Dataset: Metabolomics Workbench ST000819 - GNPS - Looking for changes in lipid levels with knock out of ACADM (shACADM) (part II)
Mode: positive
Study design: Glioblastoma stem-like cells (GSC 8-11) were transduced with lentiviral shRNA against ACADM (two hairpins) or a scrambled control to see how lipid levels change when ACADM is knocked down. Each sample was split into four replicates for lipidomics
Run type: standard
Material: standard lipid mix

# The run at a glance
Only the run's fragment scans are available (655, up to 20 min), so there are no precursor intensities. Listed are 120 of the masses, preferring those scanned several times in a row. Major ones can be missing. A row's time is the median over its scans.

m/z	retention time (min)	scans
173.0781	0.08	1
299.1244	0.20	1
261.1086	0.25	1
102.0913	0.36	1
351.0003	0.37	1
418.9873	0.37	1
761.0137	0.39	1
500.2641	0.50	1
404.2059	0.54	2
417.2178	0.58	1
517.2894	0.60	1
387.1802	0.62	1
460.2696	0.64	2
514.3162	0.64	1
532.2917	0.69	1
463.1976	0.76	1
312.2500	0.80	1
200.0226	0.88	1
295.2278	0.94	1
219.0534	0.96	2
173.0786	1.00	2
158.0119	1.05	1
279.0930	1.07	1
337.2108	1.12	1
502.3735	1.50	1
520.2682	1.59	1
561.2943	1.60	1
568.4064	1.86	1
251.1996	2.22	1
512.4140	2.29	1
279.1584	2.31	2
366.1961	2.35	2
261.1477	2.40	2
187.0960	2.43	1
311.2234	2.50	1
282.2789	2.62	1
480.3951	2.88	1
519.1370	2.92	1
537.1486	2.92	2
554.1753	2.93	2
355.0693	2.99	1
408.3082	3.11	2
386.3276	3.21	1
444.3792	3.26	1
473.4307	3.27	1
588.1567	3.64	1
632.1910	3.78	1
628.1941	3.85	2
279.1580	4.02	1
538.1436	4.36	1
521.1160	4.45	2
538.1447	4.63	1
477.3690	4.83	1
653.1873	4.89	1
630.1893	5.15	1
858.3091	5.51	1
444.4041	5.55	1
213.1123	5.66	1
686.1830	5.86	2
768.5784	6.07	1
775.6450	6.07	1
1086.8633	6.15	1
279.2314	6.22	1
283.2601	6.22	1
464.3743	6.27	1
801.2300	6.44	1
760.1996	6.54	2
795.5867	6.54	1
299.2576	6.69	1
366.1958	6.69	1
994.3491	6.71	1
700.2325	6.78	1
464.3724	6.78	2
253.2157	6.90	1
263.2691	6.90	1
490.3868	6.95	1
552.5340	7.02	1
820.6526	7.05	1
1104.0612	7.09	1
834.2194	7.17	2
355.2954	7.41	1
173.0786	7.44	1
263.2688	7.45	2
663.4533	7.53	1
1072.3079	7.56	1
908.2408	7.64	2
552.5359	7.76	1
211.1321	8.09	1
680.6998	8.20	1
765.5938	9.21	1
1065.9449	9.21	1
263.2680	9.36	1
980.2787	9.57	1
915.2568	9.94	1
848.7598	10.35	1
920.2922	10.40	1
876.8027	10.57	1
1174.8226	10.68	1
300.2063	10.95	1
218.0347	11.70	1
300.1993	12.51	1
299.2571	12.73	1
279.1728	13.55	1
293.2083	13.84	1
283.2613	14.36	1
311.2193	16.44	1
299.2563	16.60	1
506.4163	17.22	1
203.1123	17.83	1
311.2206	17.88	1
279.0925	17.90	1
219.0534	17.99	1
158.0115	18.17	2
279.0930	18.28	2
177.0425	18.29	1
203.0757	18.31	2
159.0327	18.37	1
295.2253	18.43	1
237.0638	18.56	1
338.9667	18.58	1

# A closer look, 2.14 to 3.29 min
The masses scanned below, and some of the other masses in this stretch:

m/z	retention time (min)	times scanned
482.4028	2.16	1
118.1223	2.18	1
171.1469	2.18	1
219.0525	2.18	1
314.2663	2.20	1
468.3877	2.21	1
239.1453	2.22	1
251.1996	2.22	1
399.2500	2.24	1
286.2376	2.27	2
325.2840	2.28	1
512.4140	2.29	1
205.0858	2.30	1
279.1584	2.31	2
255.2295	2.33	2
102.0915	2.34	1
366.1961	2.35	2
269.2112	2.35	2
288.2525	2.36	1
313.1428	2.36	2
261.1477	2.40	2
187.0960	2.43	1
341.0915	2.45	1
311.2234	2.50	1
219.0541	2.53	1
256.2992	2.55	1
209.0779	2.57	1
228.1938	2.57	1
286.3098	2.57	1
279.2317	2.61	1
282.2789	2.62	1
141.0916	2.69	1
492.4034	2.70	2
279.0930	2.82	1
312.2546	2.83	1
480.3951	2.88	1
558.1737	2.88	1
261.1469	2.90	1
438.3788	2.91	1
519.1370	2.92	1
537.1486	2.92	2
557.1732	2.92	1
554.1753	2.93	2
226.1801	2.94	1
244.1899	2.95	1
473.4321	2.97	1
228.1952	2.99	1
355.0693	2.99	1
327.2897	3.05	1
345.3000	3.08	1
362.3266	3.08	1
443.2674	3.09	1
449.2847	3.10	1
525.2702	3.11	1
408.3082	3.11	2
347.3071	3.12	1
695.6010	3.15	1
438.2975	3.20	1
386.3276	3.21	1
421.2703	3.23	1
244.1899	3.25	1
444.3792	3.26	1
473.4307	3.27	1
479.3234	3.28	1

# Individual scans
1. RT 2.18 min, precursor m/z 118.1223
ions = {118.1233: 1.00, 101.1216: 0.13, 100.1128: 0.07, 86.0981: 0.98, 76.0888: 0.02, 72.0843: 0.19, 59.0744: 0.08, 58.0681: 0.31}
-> Ion formula probably C6H16NO+. This spectrum alone may not be enough to confirm it. Some main peaks are unassigned, so the spectrum may be mixed.

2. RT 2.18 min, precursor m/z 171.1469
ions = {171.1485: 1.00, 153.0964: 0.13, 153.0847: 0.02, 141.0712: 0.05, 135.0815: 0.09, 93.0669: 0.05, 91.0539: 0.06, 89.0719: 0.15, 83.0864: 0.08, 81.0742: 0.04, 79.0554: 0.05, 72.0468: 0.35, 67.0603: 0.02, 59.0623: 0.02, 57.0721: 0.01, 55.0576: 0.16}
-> Unassigned.

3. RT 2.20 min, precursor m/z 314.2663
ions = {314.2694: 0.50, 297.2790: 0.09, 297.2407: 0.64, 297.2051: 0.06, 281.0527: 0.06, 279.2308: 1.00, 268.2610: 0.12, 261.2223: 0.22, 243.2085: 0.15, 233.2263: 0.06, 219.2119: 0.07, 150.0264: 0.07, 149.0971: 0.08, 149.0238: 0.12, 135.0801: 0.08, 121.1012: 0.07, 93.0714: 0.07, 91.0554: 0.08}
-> Likely formula C18H32O3 ([M+NH4]+, ion C18H36NO3+).
Peak assignments: 314.2694 C18H36NO3+ precursor | 297.2407 C18H33O3+ (NH3 lost) | 279.2308 C18H31O2+ (H2O + NH3 lost) | 268.2610 C17H34NO+ (CH2O2 lost) | 261.2223 C18H29O+ (2 H2O + NH3 lost) | 243.2085 C18H27+ | 233.2263 C17H29+ | 219.2119 C16H27+ | 149.0971 C10H13O+ | 135.0801 C9H11O+ | 121.1012 C9H13+ | 91.0554 C7H7+

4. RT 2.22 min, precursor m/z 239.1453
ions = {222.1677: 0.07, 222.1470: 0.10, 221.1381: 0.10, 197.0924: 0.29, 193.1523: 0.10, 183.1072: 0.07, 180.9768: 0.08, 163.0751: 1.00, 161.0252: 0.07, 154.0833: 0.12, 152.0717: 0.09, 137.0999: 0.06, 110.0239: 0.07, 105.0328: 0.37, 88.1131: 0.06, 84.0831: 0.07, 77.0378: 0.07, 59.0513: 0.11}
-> Fragments with one fitting formula: 88.1131 C5H14N+.

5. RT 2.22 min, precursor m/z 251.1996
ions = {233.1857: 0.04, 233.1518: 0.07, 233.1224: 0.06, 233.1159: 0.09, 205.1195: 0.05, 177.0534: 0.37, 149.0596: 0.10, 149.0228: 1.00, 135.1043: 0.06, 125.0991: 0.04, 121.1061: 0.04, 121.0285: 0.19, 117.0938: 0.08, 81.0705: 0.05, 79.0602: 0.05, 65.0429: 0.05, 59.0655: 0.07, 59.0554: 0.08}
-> Ion formula probably C16H27O2+. This ion alone may not settle the call.

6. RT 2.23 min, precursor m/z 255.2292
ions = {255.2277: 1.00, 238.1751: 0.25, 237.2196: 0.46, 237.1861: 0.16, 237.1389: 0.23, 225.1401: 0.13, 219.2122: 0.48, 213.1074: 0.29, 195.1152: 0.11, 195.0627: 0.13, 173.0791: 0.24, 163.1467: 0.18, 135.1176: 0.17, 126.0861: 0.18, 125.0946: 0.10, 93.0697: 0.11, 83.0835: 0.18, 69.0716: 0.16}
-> Precursor loses H2O to 237.2196.

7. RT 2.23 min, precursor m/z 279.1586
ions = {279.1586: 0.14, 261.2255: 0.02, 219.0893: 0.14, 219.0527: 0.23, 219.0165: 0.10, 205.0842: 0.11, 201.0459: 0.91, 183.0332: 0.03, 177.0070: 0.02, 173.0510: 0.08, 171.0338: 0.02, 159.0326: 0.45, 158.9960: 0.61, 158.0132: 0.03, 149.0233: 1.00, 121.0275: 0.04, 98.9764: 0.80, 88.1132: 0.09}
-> Probably not a sample metabolite as such: calcium adduct ion, CaC10H27N2O4+.

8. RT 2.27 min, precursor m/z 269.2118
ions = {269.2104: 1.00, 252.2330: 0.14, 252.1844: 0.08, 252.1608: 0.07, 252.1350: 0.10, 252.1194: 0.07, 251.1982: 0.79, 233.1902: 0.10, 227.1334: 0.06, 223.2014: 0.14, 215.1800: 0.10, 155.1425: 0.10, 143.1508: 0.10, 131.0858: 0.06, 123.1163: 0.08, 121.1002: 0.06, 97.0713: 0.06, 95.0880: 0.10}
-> Ion formula probably C16H29O3+.

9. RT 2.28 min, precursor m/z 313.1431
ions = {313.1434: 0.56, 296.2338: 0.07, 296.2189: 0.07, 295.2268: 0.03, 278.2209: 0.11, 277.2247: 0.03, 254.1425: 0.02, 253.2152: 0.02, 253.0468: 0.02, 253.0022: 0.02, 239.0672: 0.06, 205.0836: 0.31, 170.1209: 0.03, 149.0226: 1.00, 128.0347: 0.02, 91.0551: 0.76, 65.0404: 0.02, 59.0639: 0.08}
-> Likely Benzyl butyl phthalate, CCCCOC(=O)c1ccccc1C(=O)OCc1ccccc1 or a close isomer (C19H20O4, [M+H]+). A better scan would help confirm this.
Peak assignments: 313.1434 C19H21O4+ precursor | 149.0226 C8H5O3+ (C11H16O lost) | 91.0551 C7H7+

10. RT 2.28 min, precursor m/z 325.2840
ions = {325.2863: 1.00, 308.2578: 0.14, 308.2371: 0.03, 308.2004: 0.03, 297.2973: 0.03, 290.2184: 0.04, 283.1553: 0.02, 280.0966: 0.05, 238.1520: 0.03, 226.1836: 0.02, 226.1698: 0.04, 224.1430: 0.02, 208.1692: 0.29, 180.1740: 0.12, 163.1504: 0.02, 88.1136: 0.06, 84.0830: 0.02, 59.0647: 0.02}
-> Precursor loses NH3 to 308.2578. Candidate ion formulas, none certain: C19H37N2O2+, score 0.58. The first would be C19H36N2O2 as [M+H]+. If C19H37N2O2+: assigned ions: 308.2578 C19H34NO2+, 208.1692 C13H22NO+, 180.1740 C12H22N+.

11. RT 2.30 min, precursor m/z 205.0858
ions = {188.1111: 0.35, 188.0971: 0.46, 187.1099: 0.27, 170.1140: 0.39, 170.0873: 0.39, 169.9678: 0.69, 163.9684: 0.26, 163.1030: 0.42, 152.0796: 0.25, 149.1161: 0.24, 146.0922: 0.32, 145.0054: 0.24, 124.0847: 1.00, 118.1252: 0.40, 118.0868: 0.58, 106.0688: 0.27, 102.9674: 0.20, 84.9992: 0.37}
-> Unassigned.

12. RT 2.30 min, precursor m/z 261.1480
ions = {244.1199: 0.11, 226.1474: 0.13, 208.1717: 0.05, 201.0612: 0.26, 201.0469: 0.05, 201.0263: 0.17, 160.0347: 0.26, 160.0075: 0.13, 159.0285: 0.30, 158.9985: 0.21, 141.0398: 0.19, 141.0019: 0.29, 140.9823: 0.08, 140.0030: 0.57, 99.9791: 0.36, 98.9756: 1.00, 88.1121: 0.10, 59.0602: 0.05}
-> Fragments with one fitting formula: 88.1121 C5H14N+, 59.0602 C2H7N2+.

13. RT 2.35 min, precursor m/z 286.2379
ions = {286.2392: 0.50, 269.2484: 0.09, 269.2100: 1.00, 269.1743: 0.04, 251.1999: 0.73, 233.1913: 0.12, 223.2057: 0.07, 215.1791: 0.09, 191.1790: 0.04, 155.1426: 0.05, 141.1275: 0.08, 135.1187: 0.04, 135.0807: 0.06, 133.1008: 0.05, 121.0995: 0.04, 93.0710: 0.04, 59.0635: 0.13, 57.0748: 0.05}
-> Ion formula probably C16H32NO3+.
Peak assignments: 286.2392 C16H32NO3+ precursor | 269.2100 C16H29O3+ (NH3 lost) | 251.1999 C16H27O2+ (H2O + NH3 lost) | 233.1913 C16H25O+ (2 H2O + NH3 lost) | 223.2057 C15H27O+ (CH5NO2 lost) | 215.1791 C16H23+ | 191.1790 C14H23+ | 155.1426 C10H19O+ (C6H13NO2 lost) | 141.1275 C9H17O+ (C7H15NO2 lost) | 135.0807 C9H11O+ | 133.1008 C10H13+ | 93.0710 C7H9+

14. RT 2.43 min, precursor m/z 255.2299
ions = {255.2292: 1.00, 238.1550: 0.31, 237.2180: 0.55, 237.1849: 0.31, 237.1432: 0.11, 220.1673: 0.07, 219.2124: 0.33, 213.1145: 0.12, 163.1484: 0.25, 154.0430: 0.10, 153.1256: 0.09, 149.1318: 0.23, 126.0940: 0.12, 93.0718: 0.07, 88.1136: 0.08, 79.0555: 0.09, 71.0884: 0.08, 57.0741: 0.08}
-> Unassigned.

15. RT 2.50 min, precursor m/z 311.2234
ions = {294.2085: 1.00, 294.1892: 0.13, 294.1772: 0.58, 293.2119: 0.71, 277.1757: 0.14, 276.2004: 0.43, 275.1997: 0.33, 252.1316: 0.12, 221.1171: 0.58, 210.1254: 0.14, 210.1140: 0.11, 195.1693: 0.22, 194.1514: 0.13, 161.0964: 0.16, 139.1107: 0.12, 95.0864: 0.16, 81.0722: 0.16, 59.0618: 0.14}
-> Precursor loses H2O to 293.2119. Fragments with one fitting formula: 95.0864 C7H11+.

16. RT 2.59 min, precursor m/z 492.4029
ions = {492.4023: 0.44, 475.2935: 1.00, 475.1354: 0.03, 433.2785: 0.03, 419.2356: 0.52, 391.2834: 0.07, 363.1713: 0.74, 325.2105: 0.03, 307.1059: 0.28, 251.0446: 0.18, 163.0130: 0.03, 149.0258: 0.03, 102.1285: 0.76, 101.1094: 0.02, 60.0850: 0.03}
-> Ion formula probably C30H54NO4+. This spectrum alone may not be enough to confirm it.

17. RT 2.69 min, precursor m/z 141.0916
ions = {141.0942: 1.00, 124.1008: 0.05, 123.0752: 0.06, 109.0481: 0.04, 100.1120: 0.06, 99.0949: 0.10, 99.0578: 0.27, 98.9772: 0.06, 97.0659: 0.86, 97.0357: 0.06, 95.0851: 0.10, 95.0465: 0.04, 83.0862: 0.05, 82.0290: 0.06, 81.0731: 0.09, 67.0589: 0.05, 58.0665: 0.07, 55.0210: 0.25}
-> Fragments with one fitting formula: 97.0659 C6H9O+, 83.0862 C6H11+, 82.0290 C4H4NO+.

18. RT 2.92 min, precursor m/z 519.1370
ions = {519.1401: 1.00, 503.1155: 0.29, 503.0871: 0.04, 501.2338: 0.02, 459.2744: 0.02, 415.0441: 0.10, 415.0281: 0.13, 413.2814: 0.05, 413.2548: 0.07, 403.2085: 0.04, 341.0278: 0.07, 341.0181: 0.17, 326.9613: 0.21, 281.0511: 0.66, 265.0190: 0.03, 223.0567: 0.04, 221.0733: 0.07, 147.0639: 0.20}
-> Reads as siloxane background ion. A better scan would help confirm this.

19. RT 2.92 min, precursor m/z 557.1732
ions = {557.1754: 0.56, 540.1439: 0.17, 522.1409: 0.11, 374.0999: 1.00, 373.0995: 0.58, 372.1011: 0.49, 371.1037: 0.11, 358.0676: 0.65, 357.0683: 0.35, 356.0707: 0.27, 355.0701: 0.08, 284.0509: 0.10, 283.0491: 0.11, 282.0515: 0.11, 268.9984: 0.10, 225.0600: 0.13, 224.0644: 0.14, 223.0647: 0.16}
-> Candidate ion formulas, none certain: C31H29N2O6S+, score 0.11.

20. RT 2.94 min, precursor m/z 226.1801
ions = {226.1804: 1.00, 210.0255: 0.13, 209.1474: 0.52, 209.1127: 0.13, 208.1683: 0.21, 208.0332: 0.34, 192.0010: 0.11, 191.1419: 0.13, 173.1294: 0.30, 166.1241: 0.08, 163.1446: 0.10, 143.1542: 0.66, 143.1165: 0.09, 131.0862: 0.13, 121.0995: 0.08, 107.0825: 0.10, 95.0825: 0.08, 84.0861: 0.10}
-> Composition C13H24NO2+; not identified further. A better scan would help confirm this. Some main peaks are unassigned, so the spectrum may be mixed.

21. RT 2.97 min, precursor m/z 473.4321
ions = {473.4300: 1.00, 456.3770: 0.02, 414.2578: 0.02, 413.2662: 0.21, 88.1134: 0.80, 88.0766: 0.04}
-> Fragments with one fitting formula: 88.1134 C5H14N+, 88.0766 C4H10NO+. Candidate ion formulas, none certain: C27H57N2O4+, score 0.11.

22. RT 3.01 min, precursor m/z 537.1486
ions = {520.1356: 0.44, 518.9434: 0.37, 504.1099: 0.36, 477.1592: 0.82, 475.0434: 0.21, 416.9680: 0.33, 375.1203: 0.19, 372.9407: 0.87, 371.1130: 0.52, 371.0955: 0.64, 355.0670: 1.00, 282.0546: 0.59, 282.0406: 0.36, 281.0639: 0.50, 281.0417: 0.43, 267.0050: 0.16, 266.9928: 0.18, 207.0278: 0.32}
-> Reads as siloxane background ion. A better scan would help confirm this.

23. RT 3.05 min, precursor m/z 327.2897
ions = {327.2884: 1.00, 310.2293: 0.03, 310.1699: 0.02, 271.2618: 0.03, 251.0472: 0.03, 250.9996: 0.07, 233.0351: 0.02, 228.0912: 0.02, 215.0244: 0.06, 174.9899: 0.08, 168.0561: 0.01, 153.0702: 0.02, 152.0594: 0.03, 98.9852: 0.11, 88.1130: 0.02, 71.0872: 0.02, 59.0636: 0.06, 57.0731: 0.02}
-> Ion formula probably C20H39O3+. This ion alone may not settle the call.

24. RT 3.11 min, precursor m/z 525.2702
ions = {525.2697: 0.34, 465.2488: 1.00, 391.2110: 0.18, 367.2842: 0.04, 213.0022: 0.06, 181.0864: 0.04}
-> Precursor loses C2H4O2 to 465.2488. Candidate ion formulas, none certain: C27H41O10+, score 0.25.

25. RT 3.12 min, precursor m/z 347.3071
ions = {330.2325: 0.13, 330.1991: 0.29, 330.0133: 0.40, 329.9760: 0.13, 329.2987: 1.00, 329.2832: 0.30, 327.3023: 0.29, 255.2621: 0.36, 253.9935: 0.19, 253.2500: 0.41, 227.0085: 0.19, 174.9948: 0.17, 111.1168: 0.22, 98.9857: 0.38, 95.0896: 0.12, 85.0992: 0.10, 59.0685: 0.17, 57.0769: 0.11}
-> Precursor loses H2O to 329.2987, HF to 327.3023. Fragments with one fitting formula: 111.1168 C8H15+.

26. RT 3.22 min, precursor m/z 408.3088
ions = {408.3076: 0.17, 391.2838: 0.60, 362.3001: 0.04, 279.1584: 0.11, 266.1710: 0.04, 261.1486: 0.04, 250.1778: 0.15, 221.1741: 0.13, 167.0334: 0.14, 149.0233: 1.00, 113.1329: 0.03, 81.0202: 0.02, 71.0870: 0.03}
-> Likely formula C24H38O4 ([M+NH4]+, ion C24H42NO4+). Likely class: Benzene and substituted derivatives.
Peak assignments: 408.3076 C24H42NO4+ precursor | 391.2838 C24H39O4+ (NH3 lost) | 279.1584 C16H23O4+ (C8H19N lost) | 221.1741 C11H25O4+ (C13H17N lost) | 167.0334 C8H7O4+ | 149.0233 C8H5O3+

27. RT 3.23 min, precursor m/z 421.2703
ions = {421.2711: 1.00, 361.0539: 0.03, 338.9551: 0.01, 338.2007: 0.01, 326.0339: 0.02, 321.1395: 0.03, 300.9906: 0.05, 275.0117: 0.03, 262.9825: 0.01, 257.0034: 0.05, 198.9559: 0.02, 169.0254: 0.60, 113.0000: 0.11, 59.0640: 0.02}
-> Candidate ion formulas, none certain: C21H42O6P+, score 0.09.

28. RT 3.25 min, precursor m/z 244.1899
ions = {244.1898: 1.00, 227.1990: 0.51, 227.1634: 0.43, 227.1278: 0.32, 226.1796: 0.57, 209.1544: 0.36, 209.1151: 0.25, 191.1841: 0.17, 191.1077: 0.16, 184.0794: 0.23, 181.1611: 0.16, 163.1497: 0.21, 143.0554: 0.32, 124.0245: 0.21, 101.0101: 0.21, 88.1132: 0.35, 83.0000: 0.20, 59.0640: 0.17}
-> Composition C13H26NO3+; not identified further.

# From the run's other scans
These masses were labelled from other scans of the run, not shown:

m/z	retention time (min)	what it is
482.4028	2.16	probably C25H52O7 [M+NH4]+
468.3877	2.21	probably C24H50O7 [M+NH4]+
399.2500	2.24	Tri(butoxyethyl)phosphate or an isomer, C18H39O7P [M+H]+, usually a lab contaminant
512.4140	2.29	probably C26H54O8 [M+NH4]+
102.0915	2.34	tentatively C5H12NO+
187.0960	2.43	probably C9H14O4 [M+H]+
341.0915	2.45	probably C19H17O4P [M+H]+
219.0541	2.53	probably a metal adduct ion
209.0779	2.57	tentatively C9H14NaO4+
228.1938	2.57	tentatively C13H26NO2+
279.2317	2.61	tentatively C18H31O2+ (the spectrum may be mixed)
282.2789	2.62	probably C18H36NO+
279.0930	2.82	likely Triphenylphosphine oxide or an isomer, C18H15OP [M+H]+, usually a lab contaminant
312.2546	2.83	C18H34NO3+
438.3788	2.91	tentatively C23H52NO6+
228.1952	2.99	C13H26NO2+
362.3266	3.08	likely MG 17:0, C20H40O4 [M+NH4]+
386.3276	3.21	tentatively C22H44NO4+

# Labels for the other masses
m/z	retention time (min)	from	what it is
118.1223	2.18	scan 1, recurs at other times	tentatively C6H16NO+ (the spectrum may be mixed) (perhaps background, or a peak's tail)
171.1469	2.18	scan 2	not assigned
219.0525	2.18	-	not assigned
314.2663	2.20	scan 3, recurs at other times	probably C18H32O3 [M+NH4]+ (perhaps background, or a peak's tail)
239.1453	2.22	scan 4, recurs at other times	not assigned (perhaps background, or a peak's tail)
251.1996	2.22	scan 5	tentatively C16H27O2+
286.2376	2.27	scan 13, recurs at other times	tentatively C16H32NO3+ (perhaps background, or a peak's tail)
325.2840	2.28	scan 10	not assigned
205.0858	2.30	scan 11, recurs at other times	not assigned (perhaps background, or a peak's tail)
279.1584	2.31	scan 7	probably a calcium adduct ion
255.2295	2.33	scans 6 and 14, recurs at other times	not assigned (perhaps background, or a peak's tail)
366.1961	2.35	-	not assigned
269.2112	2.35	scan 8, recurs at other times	tentatively C16H29O3+ (perhaps background, or a peak's tail)
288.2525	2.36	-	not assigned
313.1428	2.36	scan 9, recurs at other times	likely Benzyl butyl phthalate or an isomer, C19H20O4 [M+H]+, usually a lab contaminant (perhaps background, or a peak's tail)
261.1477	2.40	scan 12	not assigned
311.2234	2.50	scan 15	not assigned
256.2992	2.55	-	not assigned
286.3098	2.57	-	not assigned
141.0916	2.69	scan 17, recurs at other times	not assigned (perhaps background, or a peak's tail)
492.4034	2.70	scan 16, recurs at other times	tentatively C30H54NO4+ (perhaps background, or a peak's tail)
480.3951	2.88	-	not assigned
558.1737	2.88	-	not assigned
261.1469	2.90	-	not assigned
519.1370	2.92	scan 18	probably a siloxane background ion
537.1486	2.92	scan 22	probably a siloxane background ion
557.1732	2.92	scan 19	not assigned
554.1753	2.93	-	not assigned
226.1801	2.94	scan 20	probably C13H24NO2+ (the spectrum may be mixed)
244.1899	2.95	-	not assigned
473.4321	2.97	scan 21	not assigned
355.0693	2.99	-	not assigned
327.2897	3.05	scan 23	tentatively C20H39O3+
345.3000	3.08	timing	probably [M+H]+ of the molecule that gives 362.3266 (likely MG 17:0)
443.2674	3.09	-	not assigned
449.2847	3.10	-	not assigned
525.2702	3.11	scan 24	not assigned
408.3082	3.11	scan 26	probably C24H38O4 [M+NH4]+
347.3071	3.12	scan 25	not assigned
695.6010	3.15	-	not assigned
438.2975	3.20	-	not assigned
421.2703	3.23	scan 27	not assigned
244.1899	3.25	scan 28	probably C13H26NO3+
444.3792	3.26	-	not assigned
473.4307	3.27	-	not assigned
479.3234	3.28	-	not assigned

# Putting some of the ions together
- At 3.08 min, 2 masses probably come from one molecule, likely MG 17:0 (C20H40O4): 362.3266 [M+NH4]+ and 345.3000 [M+H]+.